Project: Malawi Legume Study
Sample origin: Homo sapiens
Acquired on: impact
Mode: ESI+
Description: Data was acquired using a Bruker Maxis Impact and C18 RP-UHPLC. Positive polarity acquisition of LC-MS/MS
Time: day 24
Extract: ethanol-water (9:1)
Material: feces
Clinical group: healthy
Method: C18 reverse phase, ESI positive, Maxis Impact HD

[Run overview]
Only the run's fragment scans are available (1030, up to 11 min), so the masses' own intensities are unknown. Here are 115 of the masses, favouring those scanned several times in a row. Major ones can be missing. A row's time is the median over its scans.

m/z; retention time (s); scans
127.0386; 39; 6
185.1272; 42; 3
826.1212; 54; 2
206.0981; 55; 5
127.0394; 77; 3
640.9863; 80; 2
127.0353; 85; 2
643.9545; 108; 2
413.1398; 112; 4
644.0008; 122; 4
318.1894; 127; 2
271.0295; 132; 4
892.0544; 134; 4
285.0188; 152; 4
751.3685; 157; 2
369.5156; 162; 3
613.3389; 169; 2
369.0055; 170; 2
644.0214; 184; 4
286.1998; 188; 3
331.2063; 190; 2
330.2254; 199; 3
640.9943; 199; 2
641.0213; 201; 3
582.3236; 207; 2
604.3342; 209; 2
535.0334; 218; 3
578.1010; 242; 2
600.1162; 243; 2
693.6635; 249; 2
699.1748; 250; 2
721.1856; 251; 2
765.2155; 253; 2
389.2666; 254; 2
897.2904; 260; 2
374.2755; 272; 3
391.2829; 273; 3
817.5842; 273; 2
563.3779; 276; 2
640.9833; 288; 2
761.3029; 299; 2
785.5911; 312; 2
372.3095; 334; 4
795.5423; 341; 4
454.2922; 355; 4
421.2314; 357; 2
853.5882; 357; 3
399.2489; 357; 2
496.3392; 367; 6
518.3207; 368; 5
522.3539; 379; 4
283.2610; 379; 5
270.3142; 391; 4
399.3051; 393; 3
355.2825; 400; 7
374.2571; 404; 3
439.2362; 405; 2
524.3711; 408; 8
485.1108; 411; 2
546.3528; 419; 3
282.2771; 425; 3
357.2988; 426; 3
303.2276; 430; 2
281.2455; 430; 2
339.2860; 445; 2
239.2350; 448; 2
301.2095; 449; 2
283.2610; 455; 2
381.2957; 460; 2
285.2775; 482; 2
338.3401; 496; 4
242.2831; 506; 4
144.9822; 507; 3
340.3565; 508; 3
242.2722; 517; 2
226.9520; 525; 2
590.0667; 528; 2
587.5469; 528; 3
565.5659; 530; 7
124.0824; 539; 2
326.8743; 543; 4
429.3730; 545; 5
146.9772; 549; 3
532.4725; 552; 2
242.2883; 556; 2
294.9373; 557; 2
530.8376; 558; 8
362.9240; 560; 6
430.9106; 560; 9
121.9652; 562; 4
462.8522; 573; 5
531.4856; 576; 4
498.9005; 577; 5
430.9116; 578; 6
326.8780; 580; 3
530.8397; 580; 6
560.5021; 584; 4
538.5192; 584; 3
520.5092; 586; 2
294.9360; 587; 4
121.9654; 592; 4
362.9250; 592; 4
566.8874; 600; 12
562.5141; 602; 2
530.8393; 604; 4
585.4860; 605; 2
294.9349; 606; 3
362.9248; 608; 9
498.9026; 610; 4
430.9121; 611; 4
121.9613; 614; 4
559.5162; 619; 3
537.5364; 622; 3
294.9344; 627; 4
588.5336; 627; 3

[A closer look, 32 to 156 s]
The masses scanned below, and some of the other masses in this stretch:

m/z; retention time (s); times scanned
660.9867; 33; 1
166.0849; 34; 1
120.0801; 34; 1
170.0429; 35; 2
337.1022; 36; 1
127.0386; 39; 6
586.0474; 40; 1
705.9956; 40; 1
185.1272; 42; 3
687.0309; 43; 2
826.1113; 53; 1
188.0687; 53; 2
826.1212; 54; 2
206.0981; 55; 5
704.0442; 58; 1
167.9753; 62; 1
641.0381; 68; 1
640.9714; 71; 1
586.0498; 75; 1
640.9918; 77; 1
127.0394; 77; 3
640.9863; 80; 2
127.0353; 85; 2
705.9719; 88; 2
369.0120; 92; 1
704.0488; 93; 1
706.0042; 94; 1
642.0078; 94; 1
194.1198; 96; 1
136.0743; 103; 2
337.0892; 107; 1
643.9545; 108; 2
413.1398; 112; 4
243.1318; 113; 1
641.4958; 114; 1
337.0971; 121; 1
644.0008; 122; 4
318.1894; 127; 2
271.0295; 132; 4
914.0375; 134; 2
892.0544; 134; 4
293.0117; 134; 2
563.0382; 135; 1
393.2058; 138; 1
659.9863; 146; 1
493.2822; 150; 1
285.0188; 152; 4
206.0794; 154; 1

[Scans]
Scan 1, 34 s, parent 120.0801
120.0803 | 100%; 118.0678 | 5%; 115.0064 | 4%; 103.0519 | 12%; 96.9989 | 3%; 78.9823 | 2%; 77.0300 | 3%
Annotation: Ion formula probably C8H10N+. A better scan would help confirm this.

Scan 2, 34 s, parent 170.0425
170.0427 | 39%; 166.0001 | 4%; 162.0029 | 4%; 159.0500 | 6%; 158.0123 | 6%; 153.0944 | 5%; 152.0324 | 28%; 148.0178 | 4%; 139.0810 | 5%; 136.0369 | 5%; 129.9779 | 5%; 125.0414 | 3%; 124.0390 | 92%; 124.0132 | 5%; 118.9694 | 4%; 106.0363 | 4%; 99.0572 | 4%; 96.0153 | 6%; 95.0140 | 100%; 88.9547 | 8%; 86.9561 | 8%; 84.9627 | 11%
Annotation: C5H9NNaO4+; most likely C5H9NO4 as [M+Na]+. No structure assigned. (p = 0.86). Likely class: Carboxylic acids and derivatives. This ion alone may not settle the call.
Fragment ions:
- 170.0427 precursor
- 152.0324 C5H7NNaO3+ (H2O lost)
- 95.0140 C5H3O2+

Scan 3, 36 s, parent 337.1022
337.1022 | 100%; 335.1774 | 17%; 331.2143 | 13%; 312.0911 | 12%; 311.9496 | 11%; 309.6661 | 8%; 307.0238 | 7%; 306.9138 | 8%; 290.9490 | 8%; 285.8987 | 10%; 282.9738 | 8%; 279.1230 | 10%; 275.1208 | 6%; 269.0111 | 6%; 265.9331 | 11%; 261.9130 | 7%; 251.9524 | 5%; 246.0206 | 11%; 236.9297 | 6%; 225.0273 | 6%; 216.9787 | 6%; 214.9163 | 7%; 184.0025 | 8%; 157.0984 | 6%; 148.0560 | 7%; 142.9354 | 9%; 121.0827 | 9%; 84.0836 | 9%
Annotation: Ion formula probably C18H18NaO5+. This ion alone may not settle the call.

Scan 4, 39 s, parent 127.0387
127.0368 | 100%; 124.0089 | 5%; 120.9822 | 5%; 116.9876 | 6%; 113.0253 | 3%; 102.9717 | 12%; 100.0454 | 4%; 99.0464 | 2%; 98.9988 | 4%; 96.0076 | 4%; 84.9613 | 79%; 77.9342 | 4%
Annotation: Reads as inorganic or metal-containing ion. (p = 0.80)

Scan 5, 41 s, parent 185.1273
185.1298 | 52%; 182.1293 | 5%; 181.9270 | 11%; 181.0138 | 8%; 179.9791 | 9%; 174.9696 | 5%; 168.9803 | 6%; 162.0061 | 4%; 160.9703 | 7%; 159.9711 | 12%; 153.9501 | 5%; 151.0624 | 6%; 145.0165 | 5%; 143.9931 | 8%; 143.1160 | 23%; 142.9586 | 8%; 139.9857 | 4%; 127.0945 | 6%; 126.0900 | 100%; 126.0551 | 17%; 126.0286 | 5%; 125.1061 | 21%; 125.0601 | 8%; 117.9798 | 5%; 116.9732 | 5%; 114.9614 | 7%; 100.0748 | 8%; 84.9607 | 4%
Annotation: Ion formula probably C9H17N2O2+. A better scan would help confirm this.

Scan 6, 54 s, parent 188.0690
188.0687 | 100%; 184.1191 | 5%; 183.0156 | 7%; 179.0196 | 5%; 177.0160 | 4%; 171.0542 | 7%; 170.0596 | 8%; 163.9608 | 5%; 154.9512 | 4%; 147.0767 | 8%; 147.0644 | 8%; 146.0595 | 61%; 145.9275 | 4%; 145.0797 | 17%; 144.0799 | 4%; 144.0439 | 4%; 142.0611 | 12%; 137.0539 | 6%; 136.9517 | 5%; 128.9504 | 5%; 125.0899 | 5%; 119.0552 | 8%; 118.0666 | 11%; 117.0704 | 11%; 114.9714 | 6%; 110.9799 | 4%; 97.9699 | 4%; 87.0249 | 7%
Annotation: Ion formula probably C9H11NNaO2+. A better scan would help confirm this.

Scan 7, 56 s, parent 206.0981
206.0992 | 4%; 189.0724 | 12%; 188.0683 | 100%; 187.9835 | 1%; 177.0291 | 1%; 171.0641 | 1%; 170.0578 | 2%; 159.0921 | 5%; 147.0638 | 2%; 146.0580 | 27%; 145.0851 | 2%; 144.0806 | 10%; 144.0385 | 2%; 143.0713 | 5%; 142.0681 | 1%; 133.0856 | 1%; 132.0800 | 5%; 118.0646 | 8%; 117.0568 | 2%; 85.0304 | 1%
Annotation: Ion formula probably C15H12N+. Possibly formed in the source. Some main peaks are unassigned, so the spectrum may be mixed.

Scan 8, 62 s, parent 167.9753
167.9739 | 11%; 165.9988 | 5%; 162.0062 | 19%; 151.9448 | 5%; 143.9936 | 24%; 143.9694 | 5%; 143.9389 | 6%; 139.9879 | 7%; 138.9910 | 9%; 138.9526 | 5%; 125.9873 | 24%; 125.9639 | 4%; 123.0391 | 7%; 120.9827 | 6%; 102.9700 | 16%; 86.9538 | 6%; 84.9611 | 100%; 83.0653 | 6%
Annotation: Reads as inorganic or metal-containing ion. (p = 0.80)

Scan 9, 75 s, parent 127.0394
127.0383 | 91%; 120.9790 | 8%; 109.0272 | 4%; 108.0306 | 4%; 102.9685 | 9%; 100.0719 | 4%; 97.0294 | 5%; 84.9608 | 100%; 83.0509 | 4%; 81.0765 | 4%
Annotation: Reads as inorganic or metal-containing ion. (p = 0.80)

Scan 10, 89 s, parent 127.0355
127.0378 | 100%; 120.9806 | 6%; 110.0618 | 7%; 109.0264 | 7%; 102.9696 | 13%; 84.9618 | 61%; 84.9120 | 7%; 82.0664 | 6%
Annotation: Reads as inorganic or metal-containing ion. (p = 0.80)

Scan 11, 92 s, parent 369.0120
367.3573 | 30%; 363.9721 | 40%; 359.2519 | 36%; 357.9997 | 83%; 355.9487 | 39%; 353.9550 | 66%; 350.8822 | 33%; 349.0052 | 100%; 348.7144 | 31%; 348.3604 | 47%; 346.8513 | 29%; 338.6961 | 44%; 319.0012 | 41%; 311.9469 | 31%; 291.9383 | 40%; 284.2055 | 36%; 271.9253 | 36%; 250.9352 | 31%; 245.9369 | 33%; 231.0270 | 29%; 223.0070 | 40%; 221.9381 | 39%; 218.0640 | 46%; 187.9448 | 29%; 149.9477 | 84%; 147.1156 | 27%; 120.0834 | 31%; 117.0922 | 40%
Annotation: Neutral losses: HF to 349.0052. Low-mass fragments fit 117.0922 C6H13O2+.

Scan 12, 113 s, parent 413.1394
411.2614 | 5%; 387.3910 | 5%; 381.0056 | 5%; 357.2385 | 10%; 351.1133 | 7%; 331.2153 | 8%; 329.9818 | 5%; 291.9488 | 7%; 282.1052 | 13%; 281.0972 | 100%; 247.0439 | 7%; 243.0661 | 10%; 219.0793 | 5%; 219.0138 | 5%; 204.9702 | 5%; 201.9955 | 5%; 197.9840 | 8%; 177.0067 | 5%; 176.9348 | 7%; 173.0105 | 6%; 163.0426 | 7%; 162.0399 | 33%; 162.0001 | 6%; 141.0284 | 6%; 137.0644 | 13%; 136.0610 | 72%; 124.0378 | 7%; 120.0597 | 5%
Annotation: [M+H]+ of C15H20N6O8; best candidate, uncertain: N6-Threonylcarbamoyladenosine, CC(O)C(NC(=O)Nc1ncnc2c1ncn2C1OC(CO)C(O)C1O)C(=O)O. (p = 0.58). Likely class: Purine nucleosides.
Possible structures for C15H20N6O8 [M+H]+ (probability):
- N6-Threonylcarbamoyladenosine, CC(O)C(NC(=O)Nc1ncnc2c1ncn2C1OC(CO)C(O)C1O)C(=O)O 0.58
- other 0.42
Fragment ions:
- 282.1052 C7H16N5O7+ (C8H5NO lost)

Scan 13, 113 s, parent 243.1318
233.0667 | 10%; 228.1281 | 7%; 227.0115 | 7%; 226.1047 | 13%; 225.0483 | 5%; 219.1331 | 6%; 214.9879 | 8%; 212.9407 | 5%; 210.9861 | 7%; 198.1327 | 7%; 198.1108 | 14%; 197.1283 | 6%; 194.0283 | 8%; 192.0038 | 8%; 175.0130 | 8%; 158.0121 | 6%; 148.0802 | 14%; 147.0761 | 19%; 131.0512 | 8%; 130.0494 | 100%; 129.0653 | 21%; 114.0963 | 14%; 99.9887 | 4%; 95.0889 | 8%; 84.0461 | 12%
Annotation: Neutral losses: NH3 to 226.1047, CH3NO to 198.1108. Low-mass fragments fit 147.0761 C5H11N2O3+.

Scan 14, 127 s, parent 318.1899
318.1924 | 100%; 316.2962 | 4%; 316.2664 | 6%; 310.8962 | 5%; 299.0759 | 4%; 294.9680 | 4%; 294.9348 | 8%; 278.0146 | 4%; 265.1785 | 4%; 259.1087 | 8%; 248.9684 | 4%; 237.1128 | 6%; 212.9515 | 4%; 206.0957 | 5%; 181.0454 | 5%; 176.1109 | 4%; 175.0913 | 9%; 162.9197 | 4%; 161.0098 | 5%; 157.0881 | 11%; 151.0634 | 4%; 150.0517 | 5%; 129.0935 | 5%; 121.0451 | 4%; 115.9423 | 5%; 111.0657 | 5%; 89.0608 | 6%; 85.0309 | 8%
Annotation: Ion formula probably C15H28NO6+. A better scan would help confirm this.

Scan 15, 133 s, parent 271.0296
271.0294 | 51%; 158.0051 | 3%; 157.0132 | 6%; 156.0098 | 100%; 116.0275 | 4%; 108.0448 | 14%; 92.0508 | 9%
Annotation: Neutral formula C9H10N4O2S2 ([M+H]+); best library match sulfamethizole, SMILES Cc1nnc(NS(=O)(=O)c2ccc(N)cc2)s1. Class: Benzenoids > Benzene and substituted derivatives.
Fragment ions:
- 271.0294 precursor
- 116.0275 C3H6N3S+ (C6H5NO2S lost)
- 108.0448 C6H6NO+ (C3H5N3OS2 lost)
- 92.0508 C6H6N+ from *c1ccc(N)cc1

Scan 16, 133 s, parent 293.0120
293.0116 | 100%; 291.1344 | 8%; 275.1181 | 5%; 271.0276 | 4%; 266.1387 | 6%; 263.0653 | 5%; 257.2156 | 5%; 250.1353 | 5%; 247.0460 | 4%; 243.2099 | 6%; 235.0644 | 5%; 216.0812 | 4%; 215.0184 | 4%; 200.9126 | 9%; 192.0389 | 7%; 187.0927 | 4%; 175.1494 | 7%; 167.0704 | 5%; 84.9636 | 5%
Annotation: Comes out with scan 15, and together they fit one molecule, C9H10N4O2S2, as [M+H]+ there and [M+Na]+ here. That would make the ion C9H10N4NaO2S2+.

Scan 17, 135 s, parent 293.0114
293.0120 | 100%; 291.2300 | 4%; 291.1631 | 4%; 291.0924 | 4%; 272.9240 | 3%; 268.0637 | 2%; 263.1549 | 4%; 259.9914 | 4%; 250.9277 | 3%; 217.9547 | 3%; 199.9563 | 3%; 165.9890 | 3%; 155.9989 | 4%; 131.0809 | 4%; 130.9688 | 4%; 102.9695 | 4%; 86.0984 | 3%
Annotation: Appears at about the same time as scan 15, and the two masses fit one molecule, C9H10N4O2S2, as [M+H]+ there and [M+Na]+ here. So this ion is probably C9H10N4NaO2S2+.

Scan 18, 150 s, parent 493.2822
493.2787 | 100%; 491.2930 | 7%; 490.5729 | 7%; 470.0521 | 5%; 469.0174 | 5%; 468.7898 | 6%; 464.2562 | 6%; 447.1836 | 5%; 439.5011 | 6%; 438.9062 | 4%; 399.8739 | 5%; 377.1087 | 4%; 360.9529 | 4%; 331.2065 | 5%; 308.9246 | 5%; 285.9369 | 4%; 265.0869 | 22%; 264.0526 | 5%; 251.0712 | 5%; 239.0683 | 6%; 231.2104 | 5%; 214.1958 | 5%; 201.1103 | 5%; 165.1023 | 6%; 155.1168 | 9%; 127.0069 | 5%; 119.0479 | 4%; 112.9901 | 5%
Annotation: Composition C28H37N4O4+; not identified further. A better scan would help confirm this.

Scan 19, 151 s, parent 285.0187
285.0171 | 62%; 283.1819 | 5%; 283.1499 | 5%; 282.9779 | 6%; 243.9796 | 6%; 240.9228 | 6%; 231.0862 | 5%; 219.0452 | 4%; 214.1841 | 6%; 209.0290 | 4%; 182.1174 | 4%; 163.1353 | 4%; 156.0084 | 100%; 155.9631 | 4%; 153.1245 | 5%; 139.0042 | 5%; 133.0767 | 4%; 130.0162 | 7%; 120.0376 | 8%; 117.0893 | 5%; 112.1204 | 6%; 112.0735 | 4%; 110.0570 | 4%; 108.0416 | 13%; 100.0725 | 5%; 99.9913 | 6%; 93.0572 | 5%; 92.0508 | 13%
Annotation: Low-mass fragments fit 92.0508 C6H6N+. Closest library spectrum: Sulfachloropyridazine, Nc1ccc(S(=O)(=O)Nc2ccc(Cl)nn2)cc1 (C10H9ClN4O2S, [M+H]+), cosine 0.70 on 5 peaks; too weak to name it.

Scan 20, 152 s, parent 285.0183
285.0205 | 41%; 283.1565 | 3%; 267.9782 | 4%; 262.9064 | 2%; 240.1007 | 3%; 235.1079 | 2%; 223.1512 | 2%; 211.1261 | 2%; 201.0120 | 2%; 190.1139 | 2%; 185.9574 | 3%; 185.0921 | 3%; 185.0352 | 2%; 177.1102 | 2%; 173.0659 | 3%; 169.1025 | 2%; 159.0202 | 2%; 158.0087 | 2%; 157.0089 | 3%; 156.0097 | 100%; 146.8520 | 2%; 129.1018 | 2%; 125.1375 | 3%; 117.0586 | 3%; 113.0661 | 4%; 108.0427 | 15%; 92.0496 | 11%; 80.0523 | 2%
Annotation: [M+H]+ of C10H9ClN4O2S, probably Sulfachloropyridazine, Nc1ccc(S(=O)(=O)Nc2ccc(Cl)nn2)cc1. (p = 0.72). Likely class: Benzene and substituted derivatives.
Possible structures for C10H9ClN4O2S [M+H]+ (probability):
- Sulfachloropyridazine, Nc1ccc(S(=O)(=O)Nc2ccc(Cl)nn2)cc1 0.72
- Sulfaclozine, Nc1ccc(S(=O)(=O)Nc2cncc(Cl)n2)cc1 0.09
- other 0.19
Fragment ions:
- 285.0205 precursor
- 92.0496 C6H6N+ from *c1ccc(N)cc1

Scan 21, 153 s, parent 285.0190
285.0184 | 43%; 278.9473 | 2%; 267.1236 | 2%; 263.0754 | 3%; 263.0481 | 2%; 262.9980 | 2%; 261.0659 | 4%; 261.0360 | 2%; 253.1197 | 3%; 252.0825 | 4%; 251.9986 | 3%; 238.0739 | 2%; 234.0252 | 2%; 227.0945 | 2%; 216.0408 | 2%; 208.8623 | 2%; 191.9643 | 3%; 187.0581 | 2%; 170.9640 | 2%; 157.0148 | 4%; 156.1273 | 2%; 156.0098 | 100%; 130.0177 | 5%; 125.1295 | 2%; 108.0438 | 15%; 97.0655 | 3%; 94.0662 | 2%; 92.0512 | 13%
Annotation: [M+H]+ of C10H9ClN4O2S, probably Sulfachloropyridazine, Nc1ccc(S(=O)(=O)Nc2ccc(Cl)nn2)cc1. (p = 0.87). Likely class: Benzene and substituted derivatives.
Possible structures for C10H9ClN4O2S [M+H]+ (probability):
- Sulfachloropyridazine, Nc1ccc(S(=O)(=O)Nc2ccc(Cl)nn2)cc1 0.87
- Sulfaclozine, Nc1ccc(S(=O)(=O)Nc2cncc(Cl)n2)cc1 0.04
- other 0.09
Fragment ions:
- 285.0184 precursor
- 108.0438 C6H6NO+ (C4H4ClN3OS lost)

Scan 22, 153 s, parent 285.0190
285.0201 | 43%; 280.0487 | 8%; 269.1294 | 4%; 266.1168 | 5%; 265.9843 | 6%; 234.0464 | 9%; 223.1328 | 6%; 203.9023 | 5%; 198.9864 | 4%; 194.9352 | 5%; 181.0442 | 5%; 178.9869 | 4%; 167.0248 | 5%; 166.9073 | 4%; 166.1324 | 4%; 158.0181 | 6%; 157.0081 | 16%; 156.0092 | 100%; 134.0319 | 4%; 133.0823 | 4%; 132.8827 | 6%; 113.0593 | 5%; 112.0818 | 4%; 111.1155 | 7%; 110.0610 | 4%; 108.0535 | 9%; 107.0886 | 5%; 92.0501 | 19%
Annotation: [M+H]+ of C10H9ClN4O2S; best candidate, uncertain: Sulfachloropyridazine, Nc1ccc(S(=O)(=O)Nc2ccc(Cl)nn2)cc1. (p = 0.58). Likely class: Benzene and substituted derivatives.
Possible structures for C10H9ClN4O2S [M+H]+ (probability):
- Sulfachloropyridazine, Nc1ccc(S(=O)(=O)Nc2ccc(Cl)nn2)cc1 0.58
- Sulfaclozine, Nc1ccc(S(=O)(=O)Nc2cncc(Cl)n2)cc1 0.18
- other 0.24
Fragment ions:
- 285.0201 precursor
- 181.0442 C8H9N2OS+ (C2HClN2O lost)
- 113.0593 C6H9O2+ (C4HClN4S lost)
- 92.0501 C6H6N+ (C4H4ClN3O2S lost)

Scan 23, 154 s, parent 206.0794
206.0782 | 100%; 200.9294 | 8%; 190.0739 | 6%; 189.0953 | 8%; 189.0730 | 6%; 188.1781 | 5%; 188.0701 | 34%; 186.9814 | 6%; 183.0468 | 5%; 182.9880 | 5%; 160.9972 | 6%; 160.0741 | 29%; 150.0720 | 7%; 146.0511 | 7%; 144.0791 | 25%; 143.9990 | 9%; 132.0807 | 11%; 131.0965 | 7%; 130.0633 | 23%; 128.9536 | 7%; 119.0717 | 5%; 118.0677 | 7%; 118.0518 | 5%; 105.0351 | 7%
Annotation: Ion formula probably C9H13NNaO3+.

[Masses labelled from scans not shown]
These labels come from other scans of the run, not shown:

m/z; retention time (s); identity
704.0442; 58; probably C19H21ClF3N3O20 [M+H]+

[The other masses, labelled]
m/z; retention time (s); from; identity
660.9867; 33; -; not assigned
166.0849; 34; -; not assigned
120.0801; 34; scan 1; tentatively C8H10N+
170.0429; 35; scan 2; probably C5H9NO4 [M+Na]+
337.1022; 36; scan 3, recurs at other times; tentatively C18H18NaO5+ (perhaps background, or a peak's tail)
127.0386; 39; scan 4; probably an inorganic or metal-containing ion
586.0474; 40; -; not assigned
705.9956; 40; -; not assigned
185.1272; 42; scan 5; tentatively C9H17N2O2+
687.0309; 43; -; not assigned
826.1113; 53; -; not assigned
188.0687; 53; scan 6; tentatively C9H11NNaO2+
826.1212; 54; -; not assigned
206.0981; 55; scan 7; tentatively C15H12N+ (the spectrum may be mixed)
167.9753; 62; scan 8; probably an inorganic or metal-containing ion
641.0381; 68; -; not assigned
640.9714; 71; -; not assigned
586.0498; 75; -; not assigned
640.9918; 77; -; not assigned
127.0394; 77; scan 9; probably an inorganic or metal-containing ion
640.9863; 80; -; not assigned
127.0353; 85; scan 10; probably an inorganic or metal-containing ion
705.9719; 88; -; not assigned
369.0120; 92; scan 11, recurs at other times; not assigned (perhaps background, or a peak's tail)
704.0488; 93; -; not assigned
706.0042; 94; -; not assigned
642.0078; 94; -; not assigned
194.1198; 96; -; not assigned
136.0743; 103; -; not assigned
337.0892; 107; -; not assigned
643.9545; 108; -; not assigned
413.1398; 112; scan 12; tentatively N6-Threonylcarbamoyladenosine, C15H20N6O8 [M+H]+
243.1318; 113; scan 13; not assigned
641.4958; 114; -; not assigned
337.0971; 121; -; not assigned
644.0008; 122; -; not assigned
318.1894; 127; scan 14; tentatively C15H28NO6+
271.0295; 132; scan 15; putatively sulfamethizole, C9H10N4O2S2 [M+H]+, often an added standard
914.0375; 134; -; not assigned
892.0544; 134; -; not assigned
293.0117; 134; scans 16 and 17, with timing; probably [M+Na]+ of the molecule that gives 271.0295 (putatively sulfamethizole), often an added standard
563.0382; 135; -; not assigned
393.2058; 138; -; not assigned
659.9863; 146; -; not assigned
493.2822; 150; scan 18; probably C28H37N4O4+
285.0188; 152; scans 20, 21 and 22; likely Sulfachloropyridazine, C10H9ClN4O2S [M+H]+, often an added standard
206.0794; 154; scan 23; tentatively C9H13NNaO3+

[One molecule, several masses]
- At 132 s, 2 masses probably come from one molecule, putatively sulfamethizole (C9H10N4O2S2), often an added standard: 271.0295 [M+H]+ and 293.0117 [M+Na]+.